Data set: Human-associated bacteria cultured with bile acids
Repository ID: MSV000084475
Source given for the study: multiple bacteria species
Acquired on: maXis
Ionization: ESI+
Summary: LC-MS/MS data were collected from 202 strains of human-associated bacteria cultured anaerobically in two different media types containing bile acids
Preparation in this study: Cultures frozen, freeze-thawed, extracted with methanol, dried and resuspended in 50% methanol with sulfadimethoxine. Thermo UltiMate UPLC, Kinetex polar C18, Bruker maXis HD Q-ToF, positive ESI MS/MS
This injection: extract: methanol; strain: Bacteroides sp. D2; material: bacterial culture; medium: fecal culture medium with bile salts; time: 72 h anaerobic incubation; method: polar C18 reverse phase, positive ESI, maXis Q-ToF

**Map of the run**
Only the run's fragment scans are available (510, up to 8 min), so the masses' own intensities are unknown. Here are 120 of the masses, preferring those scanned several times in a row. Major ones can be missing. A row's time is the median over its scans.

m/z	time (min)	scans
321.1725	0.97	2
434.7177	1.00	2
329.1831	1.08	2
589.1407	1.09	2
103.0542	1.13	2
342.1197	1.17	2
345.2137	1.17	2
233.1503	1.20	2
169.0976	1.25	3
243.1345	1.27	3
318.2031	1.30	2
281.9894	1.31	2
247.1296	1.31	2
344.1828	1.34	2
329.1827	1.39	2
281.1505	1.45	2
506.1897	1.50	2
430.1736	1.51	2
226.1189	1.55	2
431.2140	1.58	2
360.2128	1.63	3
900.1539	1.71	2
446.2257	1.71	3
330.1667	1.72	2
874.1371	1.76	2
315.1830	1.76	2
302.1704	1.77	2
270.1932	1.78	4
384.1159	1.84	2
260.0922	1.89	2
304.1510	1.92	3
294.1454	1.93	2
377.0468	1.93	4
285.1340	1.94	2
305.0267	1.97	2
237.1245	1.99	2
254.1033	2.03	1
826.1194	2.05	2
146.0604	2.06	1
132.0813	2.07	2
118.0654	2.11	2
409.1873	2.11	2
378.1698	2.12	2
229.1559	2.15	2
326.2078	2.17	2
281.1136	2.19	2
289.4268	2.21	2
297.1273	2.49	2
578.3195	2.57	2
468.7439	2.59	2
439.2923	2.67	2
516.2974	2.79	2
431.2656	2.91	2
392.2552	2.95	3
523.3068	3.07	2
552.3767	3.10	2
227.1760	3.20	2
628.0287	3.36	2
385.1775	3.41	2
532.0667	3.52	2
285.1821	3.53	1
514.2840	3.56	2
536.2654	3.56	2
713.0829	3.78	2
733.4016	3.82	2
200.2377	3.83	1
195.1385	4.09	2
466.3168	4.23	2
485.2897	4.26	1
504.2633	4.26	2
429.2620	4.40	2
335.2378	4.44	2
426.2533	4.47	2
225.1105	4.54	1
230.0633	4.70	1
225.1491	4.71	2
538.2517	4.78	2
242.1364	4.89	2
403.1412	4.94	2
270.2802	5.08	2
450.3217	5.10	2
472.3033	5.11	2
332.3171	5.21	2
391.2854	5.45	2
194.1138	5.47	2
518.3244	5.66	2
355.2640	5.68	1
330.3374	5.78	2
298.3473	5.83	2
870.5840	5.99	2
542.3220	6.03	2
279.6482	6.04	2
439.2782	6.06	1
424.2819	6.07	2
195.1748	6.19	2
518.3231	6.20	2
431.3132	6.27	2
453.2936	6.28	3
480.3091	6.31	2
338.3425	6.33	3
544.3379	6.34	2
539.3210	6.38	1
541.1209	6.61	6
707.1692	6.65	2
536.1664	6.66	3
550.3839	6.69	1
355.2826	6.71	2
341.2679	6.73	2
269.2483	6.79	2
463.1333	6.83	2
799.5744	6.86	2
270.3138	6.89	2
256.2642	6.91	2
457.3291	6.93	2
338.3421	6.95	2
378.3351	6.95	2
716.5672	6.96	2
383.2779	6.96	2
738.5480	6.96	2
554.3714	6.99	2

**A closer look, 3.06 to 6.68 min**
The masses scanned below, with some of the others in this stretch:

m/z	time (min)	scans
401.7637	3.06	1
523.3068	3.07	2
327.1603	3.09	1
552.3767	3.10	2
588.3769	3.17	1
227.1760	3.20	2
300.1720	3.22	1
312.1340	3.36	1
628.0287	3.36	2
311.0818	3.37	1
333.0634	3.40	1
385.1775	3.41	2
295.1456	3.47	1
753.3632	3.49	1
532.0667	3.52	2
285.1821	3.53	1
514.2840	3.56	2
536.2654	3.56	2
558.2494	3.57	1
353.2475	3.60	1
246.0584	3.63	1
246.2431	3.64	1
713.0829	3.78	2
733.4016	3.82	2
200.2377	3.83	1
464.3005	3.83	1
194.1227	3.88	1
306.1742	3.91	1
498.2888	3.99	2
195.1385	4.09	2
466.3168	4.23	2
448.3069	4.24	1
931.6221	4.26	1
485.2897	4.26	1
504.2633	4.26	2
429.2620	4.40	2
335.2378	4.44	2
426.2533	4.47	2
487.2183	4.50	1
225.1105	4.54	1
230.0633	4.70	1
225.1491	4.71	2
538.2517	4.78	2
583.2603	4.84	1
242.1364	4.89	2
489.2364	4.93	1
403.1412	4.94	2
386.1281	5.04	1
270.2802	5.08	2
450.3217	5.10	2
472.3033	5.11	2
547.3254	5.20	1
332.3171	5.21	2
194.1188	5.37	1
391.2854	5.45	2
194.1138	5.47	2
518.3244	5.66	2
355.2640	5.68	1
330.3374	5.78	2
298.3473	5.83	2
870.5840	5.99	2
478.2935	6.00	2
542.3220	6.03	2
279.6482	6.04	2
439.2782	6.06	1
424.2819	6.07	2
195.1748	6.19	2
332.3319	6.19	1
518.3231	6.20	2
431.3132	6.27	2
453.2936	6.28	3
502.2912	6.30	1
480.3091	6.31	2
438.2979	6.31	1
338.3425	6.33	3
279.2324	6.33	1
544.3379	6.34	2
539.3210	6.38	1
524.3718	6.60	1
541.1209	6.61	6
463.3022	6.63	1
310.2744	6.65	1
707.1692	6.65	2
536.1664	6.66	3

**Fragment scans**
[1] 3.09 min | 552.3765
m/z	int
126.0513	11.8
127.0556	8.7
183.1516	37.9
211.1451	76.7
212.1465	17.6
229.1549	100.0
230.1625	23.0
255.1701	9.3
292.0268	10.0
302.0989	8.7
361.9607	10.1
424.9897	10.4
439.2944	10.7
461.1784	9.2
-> Ion C28H50N5O6+, likely [M+H]+ of C28H49N5O6; structure open.
Candidates for C28H49N5O6 [M+H]+, with the chance of each:
CCC(C)C(N)C(=O)N1CCCC1C(=O)NC(C(=O)N1CCCC1C(=O)NC(C(=O)O)C(C)CC)C(C)CC (in silico): 20%
other: 80%
Peaks:
211.1451 = C11H19N2O2+
229.1549 = C11H21N2O3+
230.1625 = C9H20N5O2+
255.1701 = C13H23N2O3+

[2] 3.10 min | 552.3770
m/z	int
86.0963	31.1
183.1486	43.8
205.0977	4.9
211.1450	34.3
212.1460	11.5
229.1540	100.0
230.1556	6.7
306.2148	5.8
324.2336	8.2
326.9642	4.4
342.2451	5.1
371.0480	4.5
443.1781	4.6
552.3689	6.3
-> Ion C28H50N5O6+, likely [M+H]+ of C28H49N5O6; structure open.
Candidates for C28H49N5O6 [M+H]+, with the chance of each:
CC(C)CC(N)C(=O)N1CCCC1C(=O)NC(CC(C)C)C(=O)N1CCCC1C(=O)NC(CC(C)C)C(=O)O: 33%
CCC(C)C(N)C(=O)N1CCCC1C(=O)NC(C(=O)N1CCCC1C(=O)NC(C(=O)O)C(C)CC)C(C)CC (in silico): 10%
other: 57%
Peaks:
86.0963 = C5H12N+
183.1486 = C10H19N2O+
205.0977 = C11H13N2O2+
211.1450 = C11H19N2O2+
229.1540 = C11H21N2O3+
306.2148 = C12H28N5O4+
342.2451 = C22H32NO2+

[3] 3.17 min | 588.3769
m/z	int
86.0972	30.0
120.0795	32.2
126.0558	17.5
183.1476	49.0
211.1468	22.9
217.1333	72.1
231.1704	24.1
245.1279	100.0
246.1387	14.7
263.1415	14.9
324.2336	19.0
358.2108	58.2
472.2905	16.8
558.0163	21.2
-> Tentative composition C31H50N5O6+.
Candidates for C31H49N5O6 [M+H]+, with the chance of each:
CCC(C)C(NC(=O)C(NC(=O)C1CCCN1C(=O)C(N)Cc1ccccc1)C(C)CC)C(=O)NC(C(=O)O)C(C)C: 7%
CCC(C)C(NC(=O)C1CCCN1C(=O)C(N)Cc1ccccc1)C(=O)NC(CC(C)C)C(=O)NC(C(=O)O)C(C)C: 6%
CCC(C)C(NC(=O)C1CCCN1C(=O)C(N)Cc1ccccc1)C(=O)NC(C(=O)NC(CC(C)C)C(=O)O)C(C)C (in silico): 5%
other: 82%
Peaks:
86.0972 = C5H12N+
126.0558 = C6H8NO2+
211.1468 = C16H19+
217.1333 = C13H17N2O+
231.1704 = C11H23N2O3+
245.1279 = C14H17N2O2+
324.2336 = C22H30NO+
472.2905 = C25H38N5O4+

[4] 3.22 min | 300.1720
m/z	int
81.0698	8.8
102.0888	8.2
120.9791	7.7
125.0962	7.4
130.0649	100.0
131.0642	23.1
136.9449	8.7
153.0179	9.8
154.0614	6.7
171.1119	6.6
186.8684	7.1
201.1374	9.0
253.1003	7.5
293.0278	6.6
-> Tentative composition C17H22N3O2+.
Peaks:
81.0698 = C6H9+
125.0962 = C8H13O+
130.0649 = C9H8N+
154.0614 = C6H8N3O2+
171.1119 = C8H15N2O2+
201.1374 = C13H17N2+ (C4H5NO2 lost)

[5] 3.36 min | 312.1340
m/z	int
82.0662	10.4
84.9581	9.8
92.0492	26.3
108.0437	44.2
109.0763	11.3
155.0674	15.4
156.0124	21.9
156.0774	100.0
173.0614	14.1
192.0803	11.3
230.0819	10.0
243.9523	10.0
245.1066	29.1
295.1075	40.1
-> Ion C17H18N3O3+, likely [M+H]+ of C17H17N3O3; structure open. This scan alone may not settle the call.
Peaks:
82.0662 = C5H8N+
92.0492 = C6H6N+
108.0437 = C6H6NO+
109.0763 = C6H9N2+
156.0774 = C6H10N3O2+
192.0803 = C14H10N+
230.0819 = C13H12NO3+ (C4H6N2 lost)
295.1075 = C17H15N2O3+ (NH3 lost)

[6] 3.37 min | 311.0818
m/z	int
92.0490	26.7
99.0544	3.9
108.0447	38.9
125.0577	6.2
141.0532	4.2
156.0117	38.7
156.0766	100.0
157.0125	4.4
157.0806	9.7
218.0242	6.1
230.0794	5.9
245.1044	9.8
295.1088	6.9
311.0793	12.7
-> Level 3: C12H14N4O4S | [M+H]+ | Sulfadimethoxine or isomer | COc1cc(NS(=O)(=O)c2ccc(N)cc2)nc(OC)n1 Alternative with the same formula: Sulfadoxine (COc1ncnc(NS(=O)(=O)c2ccc(N)cc2)c1OC).
Peaks:
92.0490 = C6H6N+
108.0447 = C6H6NO+
156.0117 = C6H6NO2S+
156.0766 = C6H10N3O2+
218.0242 = C6H8N3O4S+ (C6H7N lost)
245.1044 = C12H13N4O2+ (H2O2S lost)
311.0793 = C12H15N4O4S+ precursor

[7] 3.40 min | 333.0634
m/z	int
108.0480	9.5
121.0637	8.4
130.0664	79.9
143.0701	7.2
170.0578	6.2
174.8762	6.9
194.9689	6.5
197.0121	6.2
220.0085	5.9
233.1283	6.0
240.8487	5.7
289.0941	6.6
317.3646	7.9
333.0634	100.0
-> Appears at about the same time as scan 6, and together they fit one molecule, C12H14N4O4S, as [M+H]+ there and [M+Na]+ here. [M+Na]+ of C12H14N4O4S; best candidate, uncertain: Sulfadimethoxine, COc1cc(NS(=O)(=O)c2ccc(N)cc2)nc(OC)n1. Another ion of the same compound would help confirm this.
Peaks:
108.0480 = C3H10NOS+
130.0664 = C9H8N+
143.0701 = C7H11O3+
170.0578 = C9H9NNaO+
333.0634 = C12H14N4NaO4S+ precursor

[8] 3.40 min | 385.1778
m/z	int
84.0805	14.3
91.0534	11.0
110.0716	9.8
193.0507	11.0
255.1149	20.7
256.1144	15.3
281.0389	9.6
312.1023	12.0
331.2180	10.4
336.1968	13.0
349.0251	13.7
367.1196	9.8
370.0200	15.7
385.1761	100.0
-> Tentative composition C21H25N2O5+. This scan alone may not settle the call.

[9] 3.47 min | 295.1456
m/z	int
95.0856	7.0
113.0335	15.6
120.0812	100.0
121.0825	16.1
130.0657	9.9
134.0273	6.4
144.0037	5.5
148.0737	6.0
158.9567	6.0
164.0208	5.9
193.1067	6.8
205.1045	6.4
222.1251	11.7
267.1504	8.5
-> Tentative composition C18H19N2O2+.
Candidates for C18H20N2O3 [M+H-H2O]+, with the chance of each:
Phe-Phe, NC(Cc1ccccc1)C(=O)NC(Cc1ccccc1)C(=O)O: 26%
other: 74%
Peaks:
95.0856 = C7H11+
113.0335 = C4H5N2O2+
120.0812 = C8H10N+
130.0657 = C9H8N+
267.1504 = C17H19N2O+ (CO lost)

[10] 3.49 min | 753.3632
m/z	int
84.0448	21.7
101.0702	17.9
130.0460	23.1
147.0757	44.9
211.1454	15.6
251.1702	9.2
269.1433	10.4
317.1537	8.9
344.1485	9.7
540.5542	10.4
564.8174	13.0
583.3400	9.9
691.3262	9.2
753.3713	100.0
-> Small ions: 147.0757 C5H11N2O3+, 101.0702 C4H9N2O+, 84.0448 C4H6NO+. Often a marker: 84.0448 (glutamate or glutamine fragment); isomers are possible. Formula: undetermined. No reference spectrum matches.

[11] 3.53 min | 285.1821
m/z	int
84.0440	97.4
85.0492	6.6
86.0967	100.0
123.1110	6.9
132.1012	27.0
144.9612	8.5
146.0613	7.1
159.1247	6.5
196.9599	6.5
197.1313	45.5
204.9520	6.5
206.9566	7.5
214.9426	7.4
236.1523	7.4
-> Ion C14H25N2O4+, likely [M+H]+ of C14H24N2O4; structure open. Class: Carboxylic acids and derivatives.
Peaks:
84.0440 = C4H6NO+
86.0967 = C5H12N+
132.1012 = C6H14NO2+
146.0613 = C9H8NO+

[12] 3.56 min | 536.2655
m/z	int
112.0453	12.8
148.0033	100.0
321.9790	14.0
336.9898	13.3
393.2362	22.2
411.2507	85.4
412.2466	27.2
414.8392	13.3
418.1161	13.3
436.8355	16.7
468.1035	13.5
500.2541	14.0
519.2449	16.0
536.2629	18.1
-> Ion formula C26H43NNaO7S+; adduct and structure open.
Peaks:
393.2362 = C22H35NO3S+•
411.2507 = C24H36NaO4+
536.2629 = C26H43NNaO7S+ precursor

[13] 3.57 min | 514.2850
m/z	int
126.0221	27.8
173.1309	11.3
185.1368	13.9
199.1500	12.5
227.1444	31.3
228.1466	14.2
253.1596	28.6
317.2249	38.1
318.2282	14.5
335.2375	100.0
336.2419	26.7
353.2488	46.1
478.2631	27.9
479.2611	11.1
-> [M+H]+ of C26H43NO7S; best candidate, uncertain: 7-oxo-taurodeoxycholate, CC(CCC(=O)NCCS(=O)(=O)O)C1CCC2C3C(=O)CC4CC(O)CCC4(C)C3CC(O)C12C.
Candidates for C26H43NO7S [M+H]+, with the chance of each:
7-oxo-taurodeoxycholate, CC(CCC(=O)NCCS(=O)(=O)O)C1CCC2C3C(=O)CC4CC(O)CCC4(C)C3CC(O)C12C: 68%
other: 32%
Peaks:
126.0221 = C2H8NO3S+
185.1368 = C11H21S+
227.1444 = C16H19O+
253.1596 = C18H21O+
317.2249 = C24H29+
335.2375 = C24H31O+
478.2631 = C26H40NO5S+ (2 H2O lost)

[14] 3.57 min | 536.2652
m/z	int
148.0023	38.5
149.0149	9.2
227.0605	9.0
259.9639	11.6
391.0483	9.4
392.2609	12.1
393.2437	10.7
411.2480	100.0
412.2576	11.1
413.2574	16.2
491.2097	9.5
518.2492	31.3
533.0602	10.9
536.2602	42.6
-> Comes out with scan 13, and the two masses fit one molecule, C26H43NO7S, as [M+H]+ there and [M+Na]+ here. So this ion is probably C26H43NNaO7S+.

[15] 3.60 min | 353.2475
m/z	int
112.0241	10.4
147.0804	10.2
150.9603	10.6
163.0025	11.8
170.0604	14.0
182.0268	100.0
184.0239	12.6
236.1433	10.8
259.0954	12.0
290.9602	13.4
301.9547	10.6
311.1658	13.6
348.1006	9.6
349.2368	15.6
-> Formula: undetermined. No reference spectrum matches.

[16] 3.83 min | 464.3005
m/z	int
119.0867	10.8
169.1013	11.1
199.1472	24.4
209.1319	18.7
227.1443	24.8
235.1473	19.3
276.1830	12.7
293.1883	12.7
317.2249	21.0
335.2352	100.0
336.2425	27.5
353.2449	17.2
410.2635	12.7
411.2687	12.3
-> Ion formula C26H42NO6+; adduct and structure open. Class: Steroids and steroid derivatives.
Peaks:
119.0867 = C9H11+
169.1013 = C13H13+
199.1472 = C15H19+
209.1319 = C16H17+
227.1443 = C16H19O+
235.1473 = C18H19+
317.2249 = C24H29+
335.2352 = C24H31O+

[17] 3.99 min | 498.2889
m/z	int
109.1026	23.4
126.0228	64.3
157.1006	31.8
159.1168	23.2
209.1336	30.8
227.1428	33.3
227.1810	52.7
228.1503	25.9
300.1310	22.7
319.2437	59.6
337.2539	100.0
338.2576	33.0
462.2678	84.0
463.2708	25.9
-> Ion formula C26H44NO6S+; adduct and structure open.
Peaks:
126.0228 = C2H8NO3S+
157.1006 = C12H13+
159.1168 = C12H15+
209.1336 = C16H17+
227.1428 = C16H19O+
227.1810 = C17H23+
228.1503 = C16H20O+•
462.2678 = C26H40NO4S+ (2 H2O lost)

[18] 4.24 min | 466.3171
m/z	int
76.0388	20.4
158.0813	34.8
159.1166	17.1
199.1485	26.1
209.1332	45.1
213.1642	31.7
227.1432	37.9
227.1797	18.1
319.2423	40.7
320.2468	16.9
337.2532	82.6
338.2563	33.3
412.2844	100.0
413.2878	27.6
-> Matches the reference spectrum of glycocholic acid. Formula C26H43NO6, ion [M+H]+, structure CC(CCC(=O)NCC(=O)O)C1CCC2C3C(O)CC4CC(O)CCC4(C)C3CC(O)C12C.
Peaks:
76.0388 = C2H6NO2+
158.0813 = C7H12NO3+ from *C(C)CCC(=O)NCC(=O)O
159.1166 = C12H15+
199.1485 = C15H19+
209.1332 = C16H17+
213.1642 = C16H21+
227.1432 = C16H19O+
319.2423 = C24H31+
337.2532 = C24H33O+
412.2844 = C26H38NO3+ (3 H2O lost)

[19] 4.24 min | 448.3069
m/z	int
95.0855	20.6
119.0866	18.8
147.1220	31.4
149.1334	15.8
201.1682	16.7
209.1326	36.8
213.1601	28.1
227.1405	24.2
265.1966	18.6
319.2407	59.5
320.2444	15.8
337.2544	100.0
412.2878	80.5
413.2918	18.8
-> [M+H-H2O]+ of C26H43NO6: glycocholic acid, CC(CCC(=O)NCC(=O)O)C1CCC2C3C(O)CC4CC(O)CCC4(C)C3CC(O)C12C, or an isomer much like it.
Candidates for C26H43NO6 [M+H-H2O]+, with the chance of each:
glycocholic acid, CC(CCC(=O)NCC(=O)O)C1CCC2C3C(O)CC4CC(O)CCC4(C)C3CC(O)C12C: 48%
CC(CCC(=O)NCC(=O)O)C1CCC2C3(O)CCC4CC(O)CCC4(C)C3CC(O)C12C: 5%
other: 47%
Peaks:
95.0855 = C7H11+
119.0866 = C9H11+
149.1334 = C11H17+
209.1326 = C16H17+
319.2407 = C24H31+
337.2544 = C24H33O+
412.2878 = C26H38NO3+ (2 H2O lost)

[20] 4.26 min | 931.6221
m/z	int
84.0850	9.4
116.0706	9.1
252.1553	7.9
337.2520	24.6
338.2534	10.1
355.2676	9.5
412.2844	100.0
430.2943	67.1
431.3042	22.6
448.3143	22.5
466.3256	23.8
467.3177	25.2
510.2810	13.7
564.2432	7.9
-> Elutes with scan 18, and together they fit one molecule, C26H43NO6, as [M+H]+ there and [2M+H]+ here. So this ion is probably C52H87N2O12+.
Peaks:
116.0706 = C5H10NO2+
337.2520 = C24H33O+
412.2844 = C26H38NO3+
430.2943 = C26H40NO4+
431.3042 = C29H39N2O+
467.3177 = C30H43O4+
510.2810 = C37H36NO+
564.2432 = C28H38NO11+

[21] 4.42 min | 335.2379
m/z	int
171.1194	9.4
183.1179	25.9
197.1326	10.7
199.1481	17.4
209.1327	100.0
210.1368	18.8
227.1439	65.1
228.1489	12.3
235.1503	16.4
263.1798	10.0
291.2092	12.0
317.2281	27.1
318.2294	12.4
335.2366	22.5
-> Ion formula C24H31O+; adduct and structure open. Possibly formed in the source.
Peaks:
183.1179 = C14H15+
197.1326 = C15H17+
199.1481 = C15H19+
209.1327 = C16H17+
227.1439 = C16H19O+
263.1798 = C20H23+ (C4H8O lost)
291.2092 = C22H27+ (C2H4O lost)
317.2281 = C24H29+ (H2O lost)
335.2366 = C24H31O+ precursor

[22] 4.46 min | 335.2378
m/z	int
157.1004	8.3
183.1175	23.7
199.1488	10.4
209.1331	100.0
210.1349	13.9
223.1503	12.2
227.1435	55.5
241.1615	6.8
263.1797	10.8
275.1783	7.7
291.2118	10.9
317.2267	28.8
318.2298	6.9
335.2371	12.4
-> Ion formula C24H31O+; adduct and structure open.
Peaks:
157.1004 = C12H13+
183.1175 = C14H15+
199.1488 = C15H19+
209.1331 = C16H17+
227.1435 = C16H19O+
263.1797 = C20H23+ (C4H8O lost)
275.1783 = C21H23+ (C3H8O lost)
291.2118 = C22H27+ (C2H4O lost)
317.2267 = C24H29+ (H2O lost)
335.2371 = C24H31O+ precursor

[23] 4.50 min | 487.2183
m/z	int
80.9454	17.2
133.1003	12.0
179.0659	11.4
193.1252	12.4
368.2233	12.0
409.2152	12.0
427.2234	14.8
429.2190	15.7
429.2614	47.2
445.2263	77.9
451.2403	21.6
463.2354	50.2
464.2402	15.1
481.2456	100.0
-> Neutral losses: HCl to 451.2403. Formula: undetermined. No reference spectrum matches.

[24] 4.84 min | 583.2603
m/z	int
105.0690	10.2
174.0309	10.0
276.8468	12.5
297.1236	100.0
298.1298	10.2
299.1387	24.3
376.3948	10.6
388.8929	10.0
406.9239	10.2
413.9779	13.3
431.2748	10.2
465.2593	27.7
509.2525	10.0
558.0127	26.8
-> Tentative composition C33H35N4O6+. This scan alone may not settle the call.
Peaks:
105.0690 = C8H9+
297.1236 = C17H17N2O3+
299.1387 = C17H19N2O3+

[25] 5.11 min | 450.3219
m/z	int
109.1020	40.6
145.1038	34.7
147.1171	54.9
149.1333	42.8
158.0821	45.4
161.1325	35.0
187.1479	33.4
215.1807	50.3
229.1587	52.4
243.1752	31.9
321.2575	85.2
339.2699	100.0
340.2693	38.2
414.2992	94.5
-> Tentative: glycodeoxycholic acid (C26H43NO5, [M+H]+), CC(CCC(=O)NCC(=O)O)C1CCC2C3CCC4CC(O)CCC4(C)C3CC(O)C12C, or a close isomer.
Peaks:
109.1020 = C8H13+
147.1171 = C11H15+
149.1333 = C11H17+
158.0821 = C7H12NO3+
161.1325 = C12H17+
187.1479 = C14H19+
215.1807 = C16H23+
229.1587 = C16H21O+
243.1752 = C17H23O+
321.2575 = C24H33+
339.2699 = C24H35O+
414.2992 = C26H40NO3+ (2 H2O lost)

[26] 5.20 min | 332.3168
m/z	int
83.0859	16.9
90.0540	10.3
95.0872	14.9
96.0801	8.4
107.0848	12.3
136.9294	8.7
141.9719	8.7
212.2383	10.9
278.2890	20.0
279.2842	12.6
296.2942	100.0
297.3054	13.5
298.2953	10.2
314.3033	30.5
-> Ion formula C19H42NO3+; adduct and structure open.
Peaks:
83.0859 = C6H11+
90.0540 = C3H8NO2+
96.0801 = C6H10N+
107.0848 = C8H11+
212.2383 = C14H30N+
296.2942 = C19H38NO+ (2 H2O lost)

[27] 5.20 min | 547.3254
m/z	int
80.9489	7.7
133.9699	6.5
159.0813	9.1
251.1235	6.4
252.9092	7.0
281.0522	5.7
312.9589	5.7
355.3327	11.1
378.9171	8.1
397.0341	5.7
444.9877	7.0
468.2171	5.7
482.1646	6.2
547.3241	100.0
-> Tentative composition C29H48NaO8+. Another ion of the same compound would help confirm this.

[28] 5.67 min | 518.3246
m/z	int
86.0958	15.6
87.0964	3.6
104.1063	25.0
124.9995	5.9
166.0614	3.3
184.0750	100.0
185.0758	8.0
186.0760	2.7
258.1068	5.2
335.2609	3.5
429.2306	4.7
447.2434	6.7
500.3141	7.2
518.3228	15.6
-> LPC 18:3, C26H48NO7P, [M+H]+; lysophosphatidylcholine by its class-specific fragments.
Peaks:
86.0958 = C5H12N+
104.1063 = C5H14NO+
124.9995 = C2H6O4P+
184.0750 = C12H10NO+
500.3141 = C26H47NO6P+ (H2O lost)
518.3228 = C26H49NO7P+ precursor

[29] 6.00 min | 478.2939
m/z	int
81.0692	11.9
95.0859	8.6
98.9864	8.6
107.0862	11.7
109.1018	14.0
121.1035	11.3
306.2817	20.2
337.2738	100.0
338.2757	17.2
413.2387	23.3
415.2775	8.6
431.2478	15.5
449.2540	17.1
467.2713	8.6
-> Ion formula C23H45NO7P+; adduct and structure open.
Peaks:
81.0692 = C6H9+
95.0859 = C7H11+
107.0862 = C8H11+
109.1018 = C8H13+
337.2738 = C21H37O3+

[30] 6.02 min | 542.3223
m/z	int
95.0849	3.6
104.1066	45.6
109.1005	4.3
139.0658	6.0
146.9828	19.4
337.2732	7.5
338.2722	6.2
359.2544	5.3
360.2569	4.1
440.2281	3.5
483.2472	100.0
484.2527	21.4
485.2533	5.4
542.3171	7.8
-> Ion formula C26H50NNaO7P+; adduct and structure open.
Peaks:
104.1066 = C5H14NO+
109.1005 = C8H13+
146.9828 = C2H5NaO4P+
359.2544 = C21H36NaO3+
483.2472 = C23H41NaO7P+ (C3H9N lost)
542.3171 = C26H50NNaO7P+ precursor

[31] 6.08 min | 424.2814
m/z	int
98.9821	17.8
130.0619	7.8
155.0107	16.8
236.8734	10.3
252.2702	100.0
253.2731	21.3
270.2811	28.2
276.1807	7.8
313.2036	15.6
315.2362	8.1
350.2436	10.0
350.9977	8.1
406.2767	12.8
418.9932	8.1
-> Probably LPE O-15:1, C20H42NO6P, as [M+H]+.
Peaks:
155.0107 = C3H8O5P+
252.2702 = C17H34N+
270.2811 = C17H36NO+
350.2436 = C17H37NO4P+ (C3H6O2 lost)

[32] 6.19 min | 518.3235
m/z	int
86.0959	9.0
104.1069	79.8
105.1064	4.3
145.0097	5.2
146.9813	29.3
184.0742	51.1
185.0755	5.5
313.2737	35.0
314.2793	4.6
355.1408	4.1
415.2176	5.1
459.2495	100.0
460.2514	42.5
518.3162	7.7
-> [M+Na]+ of C24H50NO7P. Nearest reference: LPC 16:0; the fit is partial. Branching and the place of the chain on the backbone are not determined.
Peaks:
86.0959 = C5H12N+
104.1069 = C5H14NO+
146.9813 = C2H5NaO4P+
313.2737 = C19H37O3+
459.2495 = C21H41NaO7P+ (C3H9N lost)
518.3162 = C24H50NNaO7P+ precursor

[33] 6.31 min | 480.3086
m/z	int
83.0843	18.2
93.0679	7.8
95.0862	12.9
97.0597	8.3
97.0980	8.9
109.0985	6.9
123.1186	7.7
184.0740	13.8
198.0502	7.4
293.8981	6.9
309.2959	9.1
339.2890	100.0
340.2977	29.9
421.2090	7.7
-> Ion formula C23H47NO7P+; adduct and structure open.
Peaks:
95.0862 = C7H11+
184.0740 = C5H15NO4P+
339.2890 = C21H39O3+

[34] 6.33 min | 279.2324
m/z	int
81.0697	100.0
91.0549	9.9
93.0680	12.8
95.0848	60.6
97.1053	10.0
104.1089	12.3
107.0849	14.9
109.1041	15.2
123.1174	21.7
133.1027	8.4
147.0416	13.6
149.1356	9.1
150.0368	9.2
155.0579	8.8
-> Ion formula C18H31O2+; adduct and structure open.
Peaks:
81.0697 = C6H9+
91.0549 = C7H7+
95.0848 = C7H11+
107.0849 = C8H11+
123.1174 = C9H15+

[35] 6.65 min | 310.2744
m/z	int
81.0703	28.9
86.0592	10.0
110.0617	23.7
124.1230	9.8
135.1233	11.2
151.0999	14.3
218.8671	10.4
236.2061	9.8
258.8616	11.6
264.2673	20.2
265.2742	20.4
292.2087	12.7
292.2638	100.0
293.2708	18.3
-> Ion formula C19H36NO2+; adduct and structure open.
Peaks:
81.0703 = C6H9+
86.0592 = C4H8NO+
151.0999 = C9H13NO+•
264.2673 = C18H34N+ (CH2O2 lost)
292.2638 = C19H34NO+ (H2O lost)

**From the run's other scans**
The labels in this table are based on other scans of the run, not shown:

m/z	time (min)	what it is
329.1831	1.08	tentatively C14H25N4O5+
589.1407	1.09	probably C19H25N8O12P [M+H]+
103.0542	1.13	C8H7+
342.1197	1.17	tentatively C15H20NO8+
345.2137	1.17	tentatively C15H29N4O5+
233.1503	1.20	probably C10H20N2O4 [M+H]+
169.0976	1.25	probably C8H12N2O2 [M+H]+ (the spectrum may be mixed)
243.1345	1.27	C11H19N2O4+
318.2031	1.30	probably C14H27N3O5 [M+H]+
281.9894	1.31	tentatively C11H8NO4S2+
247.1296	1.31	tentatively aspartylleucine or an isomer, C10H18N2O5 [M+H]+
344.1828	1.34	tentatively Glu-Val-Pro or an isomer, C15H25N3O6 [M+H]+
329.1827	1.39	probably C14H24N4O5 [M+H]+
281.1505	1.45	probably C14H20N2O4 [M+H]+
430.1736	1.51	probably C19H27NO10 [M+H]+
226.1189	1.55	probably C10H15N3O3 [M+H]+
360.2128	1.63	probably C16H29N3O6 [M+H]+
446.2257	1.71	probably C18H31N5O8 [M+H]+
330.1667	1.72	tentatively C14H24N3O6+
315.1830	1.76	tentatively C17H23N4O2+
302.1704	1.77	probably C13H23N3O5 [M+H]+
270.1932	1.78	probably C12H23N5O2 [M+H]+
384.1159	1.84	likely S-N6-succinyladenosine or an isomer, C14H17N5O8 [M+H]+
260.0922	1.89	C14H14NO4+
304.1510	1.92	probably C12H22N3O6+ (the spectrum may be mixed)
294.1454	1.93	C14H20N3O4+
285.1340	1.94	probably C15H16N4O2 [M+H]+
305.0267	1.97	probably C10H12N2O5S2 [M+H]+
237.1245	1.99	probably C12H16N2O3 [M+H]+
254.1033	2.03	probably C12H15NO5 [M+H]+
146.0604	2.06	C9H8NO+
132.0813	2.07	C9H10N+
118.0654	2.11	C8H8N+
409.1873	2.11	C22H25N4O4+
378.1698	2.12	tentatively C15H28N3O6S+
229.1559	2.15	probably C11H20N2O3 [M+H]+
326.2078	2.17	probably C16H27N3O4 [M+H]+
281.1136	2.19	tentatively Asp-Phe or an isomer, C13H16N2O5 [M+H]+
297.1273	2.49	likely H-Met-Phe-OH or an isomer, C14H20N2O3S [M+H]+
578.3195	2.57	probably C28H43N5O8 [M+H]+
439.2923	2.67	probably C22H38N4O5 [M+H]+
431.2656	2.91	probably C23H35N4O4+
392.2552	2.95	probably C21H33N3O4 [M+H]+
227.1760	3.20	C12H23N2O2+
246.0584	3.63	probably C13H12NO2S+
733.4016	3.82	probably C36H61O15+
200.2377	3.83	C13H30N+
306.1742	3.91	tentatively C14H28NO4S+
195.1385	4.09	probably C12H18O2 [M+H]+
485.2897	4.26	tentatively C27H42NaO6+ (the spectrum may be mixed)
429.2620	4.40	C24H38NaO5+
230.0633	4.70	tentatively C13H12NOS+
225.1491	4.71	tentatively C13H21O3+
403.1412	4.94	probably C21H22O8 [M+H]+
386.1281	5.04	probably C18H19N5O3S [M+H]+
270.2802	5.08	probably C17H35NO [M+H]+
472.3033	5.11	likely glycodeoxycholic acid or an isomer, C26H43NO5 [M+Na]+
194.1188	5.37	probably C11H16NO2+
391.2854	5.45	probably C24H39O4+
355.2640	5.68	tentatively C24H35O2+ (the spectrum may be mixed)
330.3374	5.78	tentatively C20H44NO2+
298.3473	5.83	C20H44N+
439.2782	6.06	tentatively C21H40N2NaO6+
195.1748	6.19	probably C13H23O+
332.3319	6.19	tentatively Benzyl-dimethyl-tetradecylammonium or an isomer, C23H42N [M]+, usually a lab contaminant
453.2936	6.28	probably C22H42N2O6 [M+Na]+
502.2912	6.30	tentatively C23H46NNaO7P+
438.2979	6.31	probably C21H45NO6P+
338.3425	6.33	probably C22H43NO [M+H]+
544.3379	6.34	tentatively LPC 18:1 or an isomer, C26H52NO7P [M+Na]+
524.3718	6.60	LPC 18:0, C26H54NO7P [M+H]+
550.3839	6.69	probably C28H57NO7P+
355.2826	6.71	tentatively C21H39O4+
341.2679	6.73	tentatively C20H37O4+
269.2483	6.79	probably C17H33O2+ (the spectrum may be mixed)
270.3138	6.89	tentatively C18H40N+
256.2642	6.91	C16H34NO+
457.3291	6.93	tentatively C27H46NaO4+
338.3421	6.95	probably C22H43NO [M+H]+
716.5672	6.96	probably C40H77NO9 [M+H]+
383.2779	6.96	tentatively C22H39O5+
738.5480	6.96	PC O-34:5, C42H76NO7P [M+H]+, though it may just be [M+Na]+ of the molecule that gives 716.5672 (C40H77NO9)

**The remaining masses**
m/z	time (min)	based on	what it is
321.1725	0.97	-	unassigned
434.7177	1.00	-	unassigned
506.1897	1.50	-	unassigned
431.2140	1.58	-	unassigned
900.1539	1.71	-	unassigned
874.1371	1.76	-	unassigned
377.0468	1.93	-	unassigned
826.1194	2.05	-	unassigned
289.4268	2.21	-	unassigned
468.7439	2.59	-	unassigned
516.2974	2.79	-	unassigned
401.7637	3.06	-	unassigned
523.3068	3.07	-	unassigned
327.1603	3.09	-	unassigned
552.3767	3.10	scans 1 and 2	probably C28H49N5O6 [M+H]+
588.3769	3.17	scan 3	tentatively C31H50N5O6+
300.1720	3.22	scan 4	tentatively C17H22N3O2+
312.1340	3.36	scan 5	probably C17H17N3O3 [M+H]+
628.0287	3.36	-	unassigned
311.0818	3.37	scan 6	tentatively Sulfadimethoxine or an isomer, C12H14N4O4S [M+H]+, often an added standard
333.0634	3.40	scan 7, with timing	probably [M+Na]+ of the molecule that gives 311.0818 (tentatively Sulfadimethoxine or an isomer), often an added standard
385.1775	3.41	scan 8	tentatively C21H25N2O5+
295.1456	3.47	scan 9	tentatively C18H19N2O2+
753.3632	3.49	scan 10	unassigned
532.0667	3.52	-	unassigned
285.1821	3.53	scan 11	probably C14H24N2O4 [M+H]+
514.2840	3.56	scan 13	tentatively 7-oxo-taurodeoxycholate, C26H43NO7S [M+H]+
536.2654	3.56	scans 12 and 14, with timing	probably [M+Na]+ of the molecule that gives 514.2840 (tentatively 7-oxo-taurodeoxycholate)
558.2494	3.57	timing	probably [M+2Na-H]+ of the molecule that gives 514.2840 (tentatively 7-oxo-taurodeoxycholate)
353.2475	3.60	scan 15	unassigned
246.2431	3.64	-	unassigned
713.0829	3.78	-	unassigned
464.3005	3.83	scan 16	C26H42NO6+
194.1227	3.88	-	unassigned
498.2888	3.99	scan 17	C26H44NO6S+
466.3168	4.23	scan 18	putatively glycocholic acid, C26H43NO6 [M+H]+
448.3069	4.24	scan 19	glycocholic acid or an isomer, C26H43NO6 [M+H-H2O]+
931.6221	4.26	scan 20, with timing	probably [2M+H]+ of the molecule that gives 466.3168 (putatively glycocholic acid)
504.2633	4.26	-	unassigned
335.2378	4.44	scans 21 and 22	C24H31O+
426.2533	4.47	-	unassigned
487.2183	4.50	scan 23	unassigned
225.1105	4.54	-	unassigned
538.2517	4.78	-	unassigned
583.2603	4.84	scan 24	tentatively C33H35N4O6+
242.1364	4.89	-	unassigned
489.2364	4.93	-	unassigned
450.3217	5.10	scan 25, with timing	probably [M+H]+ of the molecule that gives 472.3033 (likely glycodeoxycholic acid or an isomer)
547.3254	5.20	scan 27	tentatively C29H48NaO8+
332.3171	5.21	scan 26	C19H42NO3+
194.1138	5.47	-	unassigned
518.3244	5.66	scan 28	LPC 18:3, C26H48NO7P [M+H]+
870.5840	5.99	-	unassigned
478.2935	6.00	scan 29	C23H45NO7P+
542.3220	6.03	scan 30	C26H50NNaO7P+
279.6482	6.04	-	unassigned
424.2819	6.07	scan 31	likely LPE O-15:1, C20H42NO6P [M+H]+
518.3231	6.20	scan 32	tentatively LPC 16:0 or an isomer, C24H50NO7P [M+Na]+
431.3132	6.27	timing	probably [M+H]+ of the molecule that gives 453.2936 (C22H42N2O6)
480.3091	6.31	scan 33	C23H47NO7P+
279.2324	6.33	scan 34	C18H31O2+
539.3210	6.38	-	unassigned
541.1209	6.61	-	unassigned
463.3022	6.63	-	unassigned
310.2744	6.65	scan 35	C19H36NO2+
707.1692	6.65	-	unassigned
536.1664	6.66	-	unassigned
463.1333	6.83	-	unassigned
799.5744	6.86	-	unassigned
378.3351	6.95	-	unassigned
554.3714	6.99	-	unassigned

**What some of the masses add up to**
- At 3.37 min, 2 masses probably come from one molecule, tentatively Sulfadimethoxine or an isomer (C12H14N4O4S), often an added standard: 311.0818 [M+H]+ and 333.0634 [M+Na]+.
- At 3.56 min, 3 masses probably come from one molecule, tentatively 7-oxo-taurodeoxycholate (C26H43NO7S): 514.2840 [M+H]+, 536.2654 [M+Na]+ and 558.2494 [M+2Na-H]+.
- At 4.23 min, 2 masses probably come from one molecule, putatively glycocholic acid (C26H43NO6): 466.3168 [M+H]+ and 931.6221 [2M+H]+.
- At 5.11 min, 2 masses probably come from one molecule, likely glycodeoxycholic acid or an isomer (C26H43NO5): 472.3033 [M+Na]+ and 450.3217 [M+H]+.
- At 6.28 min, 2 masses probably come from one molecule, C22H42N2O6: 453.2936 [M+Na]+ and 431.3132 [M+H]+.